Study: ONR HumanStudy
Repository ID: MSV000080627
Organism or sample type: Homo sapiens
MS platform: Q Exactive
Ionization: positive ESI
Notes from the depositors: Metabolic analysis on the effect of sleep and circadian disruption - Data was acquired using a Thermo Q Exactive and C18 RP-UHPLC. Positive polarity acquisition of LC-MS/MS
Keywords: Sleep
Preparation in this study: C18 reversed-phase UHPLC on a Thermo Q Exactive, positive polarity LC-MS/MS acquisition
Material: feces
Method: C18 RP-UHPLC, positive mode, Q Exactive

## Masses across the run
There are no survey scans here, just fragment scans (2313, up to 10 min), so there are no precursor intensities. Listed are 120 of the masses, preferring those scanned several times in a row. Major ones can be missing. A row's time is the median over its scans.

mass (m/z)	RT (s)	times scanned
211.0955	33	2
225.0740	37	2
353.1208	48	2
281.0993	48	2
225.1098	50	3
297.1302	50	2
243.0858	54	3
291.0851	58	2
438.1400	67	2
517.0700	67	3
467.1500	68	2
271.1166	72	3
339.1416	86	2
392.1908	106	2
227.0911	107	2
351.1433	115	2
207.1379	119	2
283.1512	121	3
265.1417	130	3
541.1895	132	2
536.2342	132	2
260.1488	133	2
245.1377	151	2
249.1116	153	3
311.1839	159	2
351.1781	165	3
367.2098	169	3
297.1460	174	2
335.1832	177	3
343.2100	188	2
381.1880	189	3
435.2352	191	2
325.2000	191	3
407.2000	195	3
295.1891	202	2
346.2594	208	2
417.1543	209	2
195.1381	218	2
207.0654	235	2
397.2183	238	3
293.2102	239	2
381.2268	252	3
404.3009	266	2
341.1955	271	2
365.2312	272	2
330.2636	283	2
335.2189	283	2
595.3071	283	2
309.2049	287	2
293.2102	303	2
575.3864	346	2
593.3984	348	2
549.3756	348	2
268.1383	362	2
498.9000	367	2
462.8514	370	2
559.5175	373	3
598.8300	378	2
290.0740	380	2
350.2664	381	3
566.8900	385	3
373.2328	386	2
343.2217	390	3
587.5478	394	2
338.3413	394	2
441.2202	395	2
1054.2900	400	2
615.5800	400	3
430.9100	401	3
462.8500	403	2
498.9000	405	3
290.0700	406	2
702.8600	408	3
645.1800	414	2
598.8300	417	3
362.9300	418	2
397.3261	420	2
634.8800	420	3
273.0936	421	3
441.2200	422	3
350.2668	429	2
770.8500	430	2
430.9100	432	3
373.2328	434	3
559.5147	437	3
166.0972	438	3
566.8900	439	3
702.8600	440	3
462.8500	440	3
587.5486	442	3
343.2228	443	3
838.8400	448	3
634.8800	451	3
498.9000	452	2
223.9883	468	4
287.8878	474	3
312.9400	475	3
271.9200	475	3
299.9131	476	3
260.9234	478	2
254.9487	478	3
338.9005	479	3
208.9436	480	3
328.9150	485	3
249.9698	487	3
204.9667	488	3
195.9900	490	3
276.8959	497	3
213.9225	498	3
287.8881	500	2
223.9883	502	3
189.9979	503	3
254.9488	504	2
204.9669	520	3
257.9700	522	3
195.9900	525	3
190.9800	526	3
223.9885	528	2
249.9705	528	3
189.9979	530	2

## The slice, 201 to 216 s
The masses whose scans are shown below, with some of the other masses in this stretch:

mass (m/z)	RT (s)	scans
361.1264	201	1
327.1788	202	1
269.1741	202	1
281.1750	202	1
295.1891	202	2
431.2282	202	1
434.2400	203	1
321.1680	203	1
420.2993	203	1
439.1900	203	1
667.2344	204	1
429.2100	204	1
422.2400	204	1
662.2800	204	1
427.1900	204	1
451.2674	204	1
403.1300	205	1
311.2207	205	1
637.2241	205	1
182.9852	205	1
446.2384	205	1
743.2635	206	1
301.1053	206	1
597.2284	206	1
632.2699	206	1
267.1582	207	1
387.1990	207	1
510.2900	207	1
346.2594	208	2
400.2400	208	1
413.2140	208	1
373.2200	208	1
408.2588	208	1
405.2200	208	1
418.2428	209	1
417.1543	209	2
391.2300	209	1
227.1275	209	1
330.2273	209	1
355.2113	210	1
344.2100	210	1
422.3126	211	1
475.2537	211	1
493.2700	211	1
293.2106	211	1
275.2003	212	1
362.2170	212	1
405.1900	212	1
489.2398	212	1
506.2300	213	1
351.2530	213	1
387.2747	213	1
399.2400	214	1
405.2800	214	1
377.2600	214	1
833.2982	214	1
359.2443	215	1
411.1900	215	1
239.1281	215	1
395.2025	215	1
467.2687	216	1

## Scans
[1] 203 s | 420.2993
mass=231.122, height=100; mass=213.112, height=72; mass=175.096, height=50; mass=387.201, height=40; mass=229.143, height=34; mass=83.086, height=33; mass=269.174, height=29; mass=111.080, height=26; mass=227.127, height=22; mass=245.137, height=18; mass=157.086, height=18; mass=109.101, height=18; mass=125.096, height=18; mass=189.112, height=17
By mass alone: 109.101 C8H13+, 83.086 C6H11+. No formula scored well. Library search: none.

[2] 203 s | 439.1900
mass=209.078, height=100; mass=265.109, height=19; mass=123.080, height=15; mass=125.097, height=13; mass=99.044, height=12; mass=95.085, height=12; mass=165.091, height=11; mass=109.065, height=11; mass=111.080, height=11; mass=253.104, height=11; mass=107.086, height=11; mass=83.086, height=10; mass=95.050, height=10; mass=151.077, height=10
By mass alone: 107.086 C8H11+, 95.085 C7H11+, 95.050 C6H7O+, 83.086 C6H11+. No formula scored well. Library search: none.

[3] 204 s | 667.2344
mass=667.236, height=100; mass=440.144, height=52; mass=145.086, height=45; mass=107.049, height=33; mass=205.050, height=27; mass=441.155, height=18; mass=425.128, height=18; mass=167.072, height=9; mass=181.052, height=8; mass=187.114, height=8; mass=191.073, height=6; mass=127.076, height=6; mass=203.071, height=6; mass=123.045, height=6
Tentatively COc1cc(C2OCC3C(c4cc(OC)c(OC(CO)C(O)c5ccc(OC)c(O)c5OC)c(OC)c4)OCC23)cc(OC)c1O or a related isomer (C33H40O13, [M+Na]+).
Peak assignments: 667.236 C33H40NaO13+ precursor; 205.050 C11H9O4+; 203.071 C12H11O3+; 145.086 C7H13O3+; 127.076 C7H11O2+; 123.045 C7H7O2+; 107.049 C7H7O+
Candidates for C33H40O13 [M+Na]+, with the chance of each: COc1cc(C2OCC3C(c4cc(OC)c(OC(CO)C(O)c5ccc(OC)c(O)c5OC)c(OC)c4)OCC23)cc(OC)c1O, p=21%; COc1cc(C(O)C(CO)Oc2c(OC)cc(C3OCC4C(c5cc(OC)c(O)c(OC)c5)OCC34)cc2OC)cc(OC)c1O, p=13%; other, p=66%

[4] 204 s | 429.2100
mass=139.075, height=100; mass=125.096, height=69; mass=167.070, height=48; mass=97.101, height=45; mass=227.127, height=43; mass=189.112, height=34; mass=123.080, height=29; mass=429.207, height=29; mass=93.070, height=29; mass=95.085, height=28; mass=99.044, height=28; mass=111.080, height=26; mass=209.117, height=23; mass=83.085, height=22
Formula candidates: C21H33O9+, score 0.65; C19H34NaO9+, score 0.19; C25H33O4S+, score 0.15. Top candidate: [M+H]+ of C21H32O9. Under C21H33O9+: assigned ions: 227.127 C12H19O4+, 209.117 C12H17O3+, 189.112 C9H17O4+, 167.070 C9H11O3+, 139.075 C8H11O2+, 111.080 C7H11O+, 99.044 C5H7O2+, 97.101 C7H13+, 95.085 C7H11+, 93.070 C7H9+, 83.085 C6H11+. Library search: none.

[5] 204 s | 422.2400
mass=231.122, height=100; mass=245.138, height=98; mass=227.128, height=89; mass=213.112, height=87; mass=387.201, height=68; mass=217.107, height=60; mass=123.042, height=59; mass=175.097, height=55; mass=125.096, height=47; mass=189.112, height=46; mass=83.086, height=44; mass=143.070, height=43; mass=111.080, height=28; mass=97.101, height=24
Tentative composition C19H36NO9+.
Peak assignments: 387.201 C19H31O8+ (loss of H2O + NH3); 245.138 C12H21O5+; 231.122 C11H19O5+; 227.128 C12H19O4+; 217.107 C10H17O5+; 213.112 C11H17O4+; 189.112 C9H17O4+; 175.097 C8H15O4+; 143.070 C7H11O3+; 111.080 C7H11O+; 97.101 C7H13+; 83.086 C6H11+

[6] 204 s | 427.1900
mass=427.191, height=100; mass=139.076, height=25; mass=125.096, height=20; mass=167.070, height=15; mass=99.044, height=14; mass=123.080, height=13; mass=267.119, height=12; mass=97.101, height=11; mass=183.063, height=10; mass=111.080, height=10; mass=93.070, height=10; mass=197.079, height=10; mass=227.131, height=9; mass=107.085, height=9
By mass alone: 107.085 C8H11+, 97.101 C7H13+, 93.070 C7H9+. Formula candidates: C23H28ClN4O2+, score 0.12. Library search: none.

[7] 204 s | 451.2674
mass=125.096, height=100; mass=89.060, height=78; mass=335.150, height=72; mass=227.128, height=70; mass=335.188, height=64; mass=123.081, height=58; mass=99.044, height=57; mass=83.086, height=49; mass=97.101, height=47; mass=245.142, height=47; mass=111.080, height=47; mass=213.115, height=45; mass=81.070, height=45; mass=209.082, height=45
By mass alone: 97.101 C7H13+, 89.060 C4H9O2+, 83.086 C6H11+, 81.070 C6H9+. Commonly read as 89.060 (polyethylene glycol unit), though other structures fit. No formula scored well. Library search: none.

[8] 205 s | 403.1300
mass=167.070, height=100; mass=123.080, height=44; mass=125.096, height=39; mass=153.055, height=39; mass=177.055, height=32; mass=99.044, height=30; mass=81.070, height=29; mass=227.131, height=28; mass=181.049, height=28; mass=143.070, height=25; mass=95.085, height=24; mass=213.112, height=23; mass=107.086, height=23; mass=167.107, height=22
By mass alone: 107.086 C8H11+, 95.085 C7H11+, 81.070 C6H9+. No formula scored well. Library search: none.

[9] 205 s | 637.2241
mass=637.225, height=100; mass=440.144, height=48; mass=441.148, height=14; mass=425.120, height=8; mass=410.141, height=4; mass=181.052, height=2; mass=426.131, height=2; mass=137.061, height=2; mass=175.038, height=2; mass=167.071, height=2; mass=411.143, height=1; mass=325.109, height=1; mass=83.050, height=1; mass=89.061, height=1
Tentatively buddlenol C, COc1cc(C(O)C(CO)Oc2c(OC)cc(C3OCC4C(c5cc(OC)c(O)c(OC)c5)OCC34)cc2OC)ccc1O or a related isomer (C32H38O12, [M+Na]+).
Candidates for C32H38O12 [M+Na]+, with the chance of each: buddlenol C, COc1cc(C(O)C(CO)Oc2c(OC)cc(C3OCC4C(c5cc(OC)c(O)c(OC)c5)OCC34)cc2OC)ccc1O, p=16%; COc1cc(C2OCC3C(c4cc(OC)c(OC(CO)C(O)c5cccc(O)c5OC)c(OC)c4)OCC23)cc(OC)c1O, p=7%; COc1cc(C(O)C(OC)Oc2c(OC)cc(C3OCC4C(c5cc(OC)c(O)c(OC)c5)OCC34)cc2OC)ccc1O, p=4%; other, p=73%

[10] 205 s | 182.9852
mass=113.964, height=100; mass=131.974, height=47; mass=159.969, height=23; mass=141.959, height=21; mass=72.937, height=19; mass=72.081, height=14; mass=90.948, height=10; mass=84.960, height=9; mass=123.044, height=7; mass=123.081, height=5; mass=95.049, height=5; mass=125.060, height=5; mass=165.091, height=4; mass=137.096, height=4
Reads as inorganic or metal-containing ion.

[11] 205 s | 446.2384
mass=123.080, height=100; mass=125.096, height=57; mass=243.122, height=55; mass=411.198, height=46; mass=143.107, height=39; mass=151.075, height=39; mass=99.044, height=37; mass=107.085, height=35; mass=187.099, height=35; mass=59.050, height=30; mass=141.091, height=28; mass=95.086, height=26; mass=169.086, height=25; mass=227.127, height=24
Tentative composition C21H36NO9+.
Peak assignments: 411.198 C21H31O8+ (loss of H2O + NH3); 243.122 C12H19O5+; 227.127 C12H19O4+; 169.086 C9H13O3+; 151.075 C9H11O2+; 143.107 C8H15O2+; 141.091 C8H13O2+; 107.085 C8H11+; 99.044 C5H7O2+; 95.086 C7H11+; 59.050 C3H7O+

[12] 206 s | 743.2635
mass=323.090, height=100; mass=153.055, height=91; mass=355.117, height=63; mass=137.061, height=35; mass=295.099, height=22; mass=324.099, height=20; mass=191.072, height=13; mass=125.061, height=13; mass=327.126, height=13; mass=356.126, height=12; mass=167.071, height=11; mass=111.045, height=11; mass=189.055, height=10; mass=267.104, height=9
By mass alone: 111.045 C6H7O2+. No formula scored well. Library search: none.

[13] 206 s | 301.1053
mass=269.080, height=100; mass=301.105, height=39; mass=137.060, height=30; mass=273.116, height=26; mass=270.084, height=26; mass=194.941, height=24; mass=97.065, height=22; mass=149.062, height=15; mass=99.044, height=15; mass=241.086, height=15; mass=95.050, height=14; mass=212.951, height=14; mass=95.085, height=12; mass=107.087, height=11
Tentative composition C17H17O5+.
Peak assignments: 301.105 C17H17O5+ precursor; 269.080 C16H13O4+ (loss of CH4O); 241.086 C15H13O3+ (loss of C2H4O2); 137.060 C8H9O2+; 107.087 C8H11+; 99.044 C5H7O2+; 97.065 C6H9O+; 95.085 C7H11+; 95.050 C6H7O+

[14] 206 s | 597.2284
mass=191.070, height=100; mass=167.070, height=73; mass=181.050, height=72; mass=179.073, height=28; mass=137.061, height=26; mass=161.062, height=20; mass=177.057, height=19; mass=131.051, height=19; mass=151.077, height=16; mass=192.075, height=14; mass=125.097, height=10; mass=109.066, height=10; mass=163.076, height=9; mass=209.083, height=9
By mass alone: 109.066 C7H9O+. No formula scored well. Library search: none.

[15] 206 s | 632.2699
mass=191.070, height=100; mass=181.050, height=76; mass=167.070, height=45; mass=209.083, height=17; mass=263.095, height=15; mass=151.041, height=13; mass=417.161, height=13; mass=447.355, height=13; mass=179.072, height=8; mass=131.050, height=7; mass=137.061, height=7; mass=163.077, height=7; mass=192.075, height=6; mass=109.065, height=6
Comes out with scan 9, and the two masses fit one molecule, C32H38O12, as [M+Na]+ there and [M+NH4]+ here. Tentatively buddlenol C, COc1cc(C(O)C(CO)Oc2c(OC)cc(C3OCC4C(c5cc(OC)c(O)c(OC)c5)OCC34)cc2OC)ccc1O or a related isomer (C32H38O12, [M+NH4]+). Likely class: Furanoid lignans.
Peak assignments: 191.070 C11H11O3+; 181.050 C9H9O4+; 167.070 C9H11O3+; 137.061 C8H9O2+; 131.050 C9H7O+; 109.065 C7H9O+

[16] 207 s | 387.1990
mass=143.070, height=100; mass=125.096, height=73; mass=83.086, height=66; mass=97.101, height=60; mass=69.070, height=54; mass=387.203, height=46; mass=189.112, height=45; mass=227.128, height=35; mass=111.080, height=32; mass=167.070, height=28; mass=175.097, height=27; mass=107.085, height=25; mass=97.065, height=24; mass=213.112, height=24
Ion C19H31O8+, likely [M+H]+ of C19H30O8; structure open.
Peak assignments: 387.203 C19H31O8+ precursor; 227.128 C12H19O4+; 213.112 C11H17O4+; 189.112 C9H17O4+; 175.097 C8H15O4+; 167.070 C9H11O3+; 143.070 C7H11O3+; 111.080 C7H11O+; 107.085 C8H11+; 97.101 C7H13+; 97.065 C6H9O+; 83.086 C6H11+; 69.070 C5H9+

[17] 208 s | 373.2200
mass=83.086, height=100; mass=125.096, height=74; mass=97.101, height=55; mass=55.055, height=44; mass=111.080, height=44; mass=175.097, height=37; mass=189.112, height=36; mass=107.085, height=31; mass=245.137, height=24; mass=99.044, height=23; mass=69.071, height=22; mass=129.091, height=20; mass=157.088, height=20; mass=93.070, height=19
Tentative composition C19H33O7+.
Peak assignments: 245.137 C12H21O5+; 189.112 C9H17O4+; 175.097 C8H15O4+; 129.091 C7H13O2+; 111.080 C7H11O+; 107.085 C8H11+; 99.044 C5H7O2+; 97.101 C7H13+; 93.070 C7H9+; 83.086 C6H11+; 69.071 C5H9+; 55.055 C4H7+

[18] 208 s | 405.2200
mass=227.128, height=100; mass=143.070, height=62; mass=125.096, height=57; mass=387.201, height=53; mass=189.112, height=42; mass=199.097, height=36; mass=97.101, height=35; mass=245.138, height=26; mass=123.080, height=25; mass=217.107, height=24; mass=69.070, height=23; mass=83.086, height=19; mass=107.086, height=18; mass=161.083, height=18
By mass alone: 107.086 C8H11+, 97.101 C7H13+, 83.086 C6H11+, 69.070 C5H9+. No formula scored well. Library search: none.

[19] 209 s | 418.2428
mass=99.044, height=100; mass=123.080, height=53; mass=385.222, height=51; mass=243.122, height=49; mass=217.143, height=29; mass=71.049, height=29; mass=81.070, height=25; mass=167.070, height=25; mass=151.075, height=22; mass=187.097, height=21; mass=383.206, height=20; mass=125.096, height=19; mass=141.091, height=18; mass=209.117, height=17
Ion C20H36NO8+, likely [M+NH4]+ of C20H32O8; structure open. This scan alone may not settle the call.
Peak assignments: 383.206 C20H31O7+ (loss of H2O + NH3); 243.122 C12H19O5+; 217.143 C11H21O4+; 209.117 C12H17O3+; 187.097 C9H15O4+; 167.070 C9H11O3+; 151.075 C9H11O2+; 141.091 C8H13O2+; 99.044 C5H7O2+; 81.070 C6H9+; 71.049 C4H7O+

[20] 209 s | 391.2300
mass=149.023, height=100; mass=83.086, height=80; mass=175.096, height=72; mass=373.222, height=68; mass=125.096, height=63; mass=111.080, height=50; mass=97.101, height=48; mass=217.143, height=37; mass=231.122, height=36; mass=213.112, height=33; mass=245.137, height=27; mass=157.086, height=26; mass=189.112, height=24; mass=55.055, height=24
Tentative composition C19H35O8+.
Peak assignments: 373.222 C19H33O7+ (loss of H2O); 245.137 C12H21O5+; 231.122 C11H19O5+; 217.143 C11H21O4+; 213.112 C11H17O4+; 189.112 C9H17O4+; 175.096 C8H15O4+; 157.086 C8H13O3+; 149.023 C8H5O3+; 111.080 C7H11O+; 97.101 C7H13+; 83.086 C6H11+; 55.055 C4H7+

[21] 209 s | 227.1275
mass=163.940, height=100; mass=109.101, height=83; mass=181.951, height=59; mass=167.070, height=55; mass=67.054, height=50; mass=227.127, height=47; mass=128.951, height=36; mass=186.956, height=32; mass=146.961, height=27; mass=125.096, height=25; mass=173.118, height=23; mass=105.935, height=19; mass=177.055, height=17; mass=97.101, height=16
The ion is C12H19O4+. This scan alone may not settle the call.
Peak assignments: 227.127 C12H19O4+ precursor; 173.118 C9H17O3+ (loss of C3H2O); 167.070 C9H11O3+ (loss of C3H8O); 109.101 C8H13+; 97.101 C7H13+; 67.054 C5H7+

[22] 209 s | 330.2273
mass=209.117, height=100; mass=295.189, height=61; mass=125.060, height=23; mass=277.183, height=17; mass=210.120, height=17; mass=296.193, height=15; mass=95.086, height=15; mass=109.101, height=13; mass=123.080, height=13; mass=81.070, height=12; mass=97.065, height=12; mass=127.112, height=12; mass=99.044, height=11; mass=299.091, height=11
Ion C17H32NO5+, likely [M+NH4]+ of C17H28O5; structure open.
Peak assignments: 295.189 C17H27O4+ (loss of H2O + NH3); 127.112 C8H15O+; 125.060 C7H9O2+; 109.101 C8H13+; 99.044 C5H7O2+; 97.065 C6H9O+; 95.086 C7H11+; 81.070 C6H9+

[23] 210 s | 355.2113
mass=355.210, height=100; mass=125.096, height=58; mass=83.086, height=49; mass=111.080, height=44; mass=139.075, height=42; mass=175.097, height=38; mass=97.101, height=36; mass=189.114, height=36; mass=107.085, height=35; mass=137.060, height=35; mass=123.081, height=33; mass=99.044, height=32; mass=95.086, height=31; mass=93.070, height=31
Tentative composition C19H31O6+.
Peak assignments: 355.210 C19H31O6+ precursor; 175.097 C8H15O4+; 139.075 C8H11O2+; 137.060 C8H9O2+; 111.080 C7H11O+; 107.085 C8H11+; 99.044 C5H7O2+; 97.101 C7H13+; 95.086 C7H11+; 93.070 C7H9+; 83.086 C6H11+

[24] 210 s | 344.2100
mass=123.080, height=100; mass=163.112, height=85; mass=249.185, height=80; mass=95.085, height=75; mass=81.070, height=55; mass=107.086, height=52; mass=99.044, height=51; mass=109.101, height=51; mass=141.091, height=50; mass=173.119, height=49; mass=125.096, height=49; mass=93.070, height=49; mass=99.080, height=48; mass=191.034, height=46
By mass alone: 109.101 C8H13+, 107.086 C8H11+, 95.085 C7H11+, 93.070 C7H9+, 81.070 C6H9+. Formula candidates: C17H31ClN3O2+, score 0.11. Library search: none.

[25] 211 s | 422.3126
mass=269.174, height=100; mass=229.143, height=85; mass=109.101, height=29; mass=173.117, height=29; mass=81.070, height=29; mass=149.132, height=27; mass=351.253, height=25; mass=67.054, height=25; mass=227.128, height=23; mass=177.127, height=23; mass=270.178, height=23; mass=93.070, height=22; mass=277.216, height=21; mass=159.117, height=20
The ion is C21H44NO7+.
Peak assignments: 351.253 C21H35O4+; 277.216 C18H29O2+; 229.143 C12H21O4+; 227.128 C12H19O4+; 177.127 C12H17O+; 173.117 C9H17O3+; 159.117 C12H15+; 149.132 C11H17+; 109.101 C8H13+; 93.070 C7H9+; 81.070 C6H9+; 67.054 C5H7+

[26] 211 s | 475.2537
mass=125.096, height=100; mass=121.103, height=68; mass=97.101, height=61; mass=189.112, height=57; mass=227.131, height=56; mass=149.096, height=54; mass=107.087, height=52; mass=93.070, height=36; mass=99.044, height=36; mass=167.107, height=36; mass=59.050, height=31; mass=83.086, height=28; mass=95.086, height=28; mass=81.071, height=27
By mass alone: 107.087 C8H11+, 97.101 C7H13+, 95.086 C7H11+, 93.070 C7H9+, 83.086 C6H11+, 81.071 C6H9+, 59.050 C3H7O+. No formula scored well. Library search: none.

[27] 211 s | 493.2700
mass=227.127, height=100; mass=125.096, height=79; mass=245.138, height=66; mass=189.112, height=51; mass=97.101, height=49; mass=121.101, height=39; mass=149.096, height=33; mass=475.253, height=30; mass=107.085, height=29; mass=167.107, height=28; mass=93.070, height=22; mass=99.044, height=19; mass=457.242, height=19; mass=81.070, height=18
By mass alone: 121.101 C9H13+, 107.085 C8H11+, 97.101 C7H13+, 93.070 C7H9+, 81.070 C6H9+. Formula candidates: C29H37N2O5+, score 0.15. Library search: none.

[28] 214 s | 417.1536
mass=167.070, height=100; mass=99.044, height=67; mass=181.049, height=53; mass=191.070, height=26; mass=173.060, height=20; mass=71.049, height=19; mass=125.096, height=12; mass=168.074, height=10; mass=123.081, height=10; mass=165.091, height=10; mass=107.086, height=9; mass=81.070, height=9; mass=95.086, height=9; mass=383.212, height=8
Ion C22H25O8+, likely [M+H]+ of C22H24O8; structure open.
Peak assignments: 191.070 C11H11O3+; 181.049 C9H9O4+; 173.060 C11H9O2+; 167.070 C9H11O3+; 165.091 C10H13O2+; 107.086 C8H11+; 99.044 C5H7O2+; 95.086 C7H11+; 81.070 C6H9+; 71.049 C4H7O+
Candidates, with the chance of each: COc1cc(C2OCC3C(c4cc(OC)c5c(c4)OCO5)OCC23)cc(OC)c1O as [M+H]+, p=7%; COc1cc(C2OCC3C(c4cc(OC)c(O)c(OC)c4)OCC23)cc(C=O)c1O as [M+H]+, p=4%; Ciwujiatone, COc1cc(C(=O)C2COC(c3cc(OC)c(O)c(OC)c3)C2CO)cc(OC)c1O as [M+H-H2O]+, p=4%; 1-Acetoxypinoresinol, COc1cc(C2OCC3(OC(C)=O)C(c4ccc(O)c(OC)c4)OCC23)ccc1O as [M+H]+, p=4%; other, p=81%

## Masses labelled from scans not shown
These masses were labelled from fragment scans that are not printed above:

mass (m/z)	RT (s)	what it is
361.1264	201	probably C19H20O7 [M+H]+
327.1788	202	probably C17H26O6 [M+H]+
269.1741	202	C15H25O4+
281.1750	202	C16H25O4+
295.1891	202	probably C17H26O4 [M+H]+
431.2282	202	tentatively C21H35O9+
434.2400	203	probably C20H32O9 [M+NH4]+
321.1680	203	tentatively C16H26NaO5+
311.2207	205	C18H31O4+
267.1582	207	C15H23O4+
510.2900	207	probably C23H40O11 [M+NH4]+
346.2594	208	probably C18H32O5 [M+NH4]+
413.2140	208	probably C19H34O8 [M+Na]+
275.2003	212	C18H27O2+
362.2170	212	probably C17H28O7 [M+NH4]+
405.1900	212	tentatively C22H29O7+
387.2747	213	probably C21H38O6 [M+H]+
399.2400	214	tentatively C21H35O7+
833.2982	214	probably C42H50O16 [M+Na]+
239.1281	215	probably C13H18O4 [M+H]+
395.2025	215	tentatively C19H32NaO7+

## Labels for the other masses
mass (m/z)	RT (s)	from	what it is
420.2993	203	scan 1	unknown
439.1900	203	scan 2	unknown
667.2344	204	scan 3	tentatively COc1cc(C2OCC3C(c4cc(OC)c(OC(CO)C(O)c5ccc(OC)c(O)c5OC)c(OC)c4)OCC23)cc(OC)c1O or an isomer, C33H40O13 [M+Na]+
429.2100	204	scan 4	unknown
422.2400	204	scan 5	tentatively C19H36NO9+
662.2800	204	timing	probably [M+NH4]+ of the molecule that gives 667.2344 (C33H40O13)
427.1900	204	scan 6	unknown
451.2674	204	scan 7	unknown
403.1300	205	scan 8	unknown
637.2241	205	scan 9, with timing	probably [M+Na]+ of the molecule that gives 632.2699 (tentatively buddlenol C or an isomer)
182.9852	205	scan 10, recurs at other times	probably an inorganic or metal-containing ion (perhaps background, or a peak's tail)
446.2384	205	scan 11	tentatively C21H36NO9+
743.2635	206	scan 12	unknown
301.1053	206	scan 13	tentatively C17H17O5+
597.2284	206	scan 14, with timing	probably [M+H-H2O]+ of the molecule that gives 632.2699 (tentatively buddlenol C or an isomer)
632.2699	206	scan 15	tentatively buddlenol C or an isomer, C32H38O12 [M+NH4]+
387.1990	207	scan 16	probably C19H30O8 [M+H]+
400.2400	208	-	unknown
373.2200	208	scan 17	tentatively C19H33O7+
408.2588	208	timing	probably [M+NH4]+ of the molecule that gives 413.2140 (C19H34O8)
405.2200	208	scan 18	unknown
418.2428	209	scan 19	probably C20H32O8 [M+NH4]+
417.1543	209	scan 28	probably C22H24O8 [M+H]+
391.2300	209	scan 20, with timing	probably [M+H]+ of the molecule that gives 413.2140 (C19H34O8)
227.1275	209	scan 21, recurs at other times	probably C12H19O4+ (perhaps background, or a peak's tail)
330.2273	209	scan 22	probably C17H28O5 [M+NH4]+
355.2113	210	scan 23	tentatively C19H31O6+
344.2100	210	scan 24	unknown
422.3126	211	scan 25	C21H44NO7+
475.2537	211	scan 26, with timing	probably [M+H-H2O]+ of the molecule that gives 510.2900 (C23H40O11)
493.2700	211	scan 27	unknown
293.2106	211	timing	probably [M+H-2H2O]+ of the molecule that gives 346.2594 (C18H32O5)
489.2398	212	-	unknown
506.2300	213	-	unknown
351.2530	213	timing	probably [M+H-2H2O]+ of the molecule that gives 387.2747 (C21H38O6)
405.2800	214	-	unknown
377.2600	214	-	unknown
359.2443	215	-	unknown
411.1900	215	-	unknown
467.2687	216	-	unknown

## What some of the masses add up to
- At 204 s, 2 masses probably come from one molecule, tentatively COc1cc(C2OCC3C(c4cc(OC)c(OC(CO)C(O)c5ccc(OC)c(O)c5OC)c(OC)c4)OCC23)cc(OC)c1O or an isomer (C33H40O13): 667.2344 [M+Na]+ and 662.2800 [M+NH4]+.
- At 206 s, 3 masses probably come from one molecule, tentatively buddlenol C or an isomer (C32H38O12): 632.2699 [M+NH4]+, 637.2241 [M+Na]+ and 597.2284 [M+H-H2O]+.
- At 207 s, 2 masses probably come from one molecule, C23H40O11: 510.2900 [M+NH4]+ and 475.2537 [M+H-H2O]+.
- At 208 s, 2 masses probably come from one molecule, C18H32O5: 346.2594 [M+NH4]+ and 293.2106 [M+H-2H2O]+.
- At 208 s, 3 masses probably come from one molecule, C19H34O8: 413.2140 [M+Na]+, 391.2300 [M+H]+ and 408.2588 [M+NH4]+.
- At 213 s, 2 masses probably come from one molecule, C21H38O6: 387.2747 [M+H]+ and 351.2530 [M+H-2H2O]+.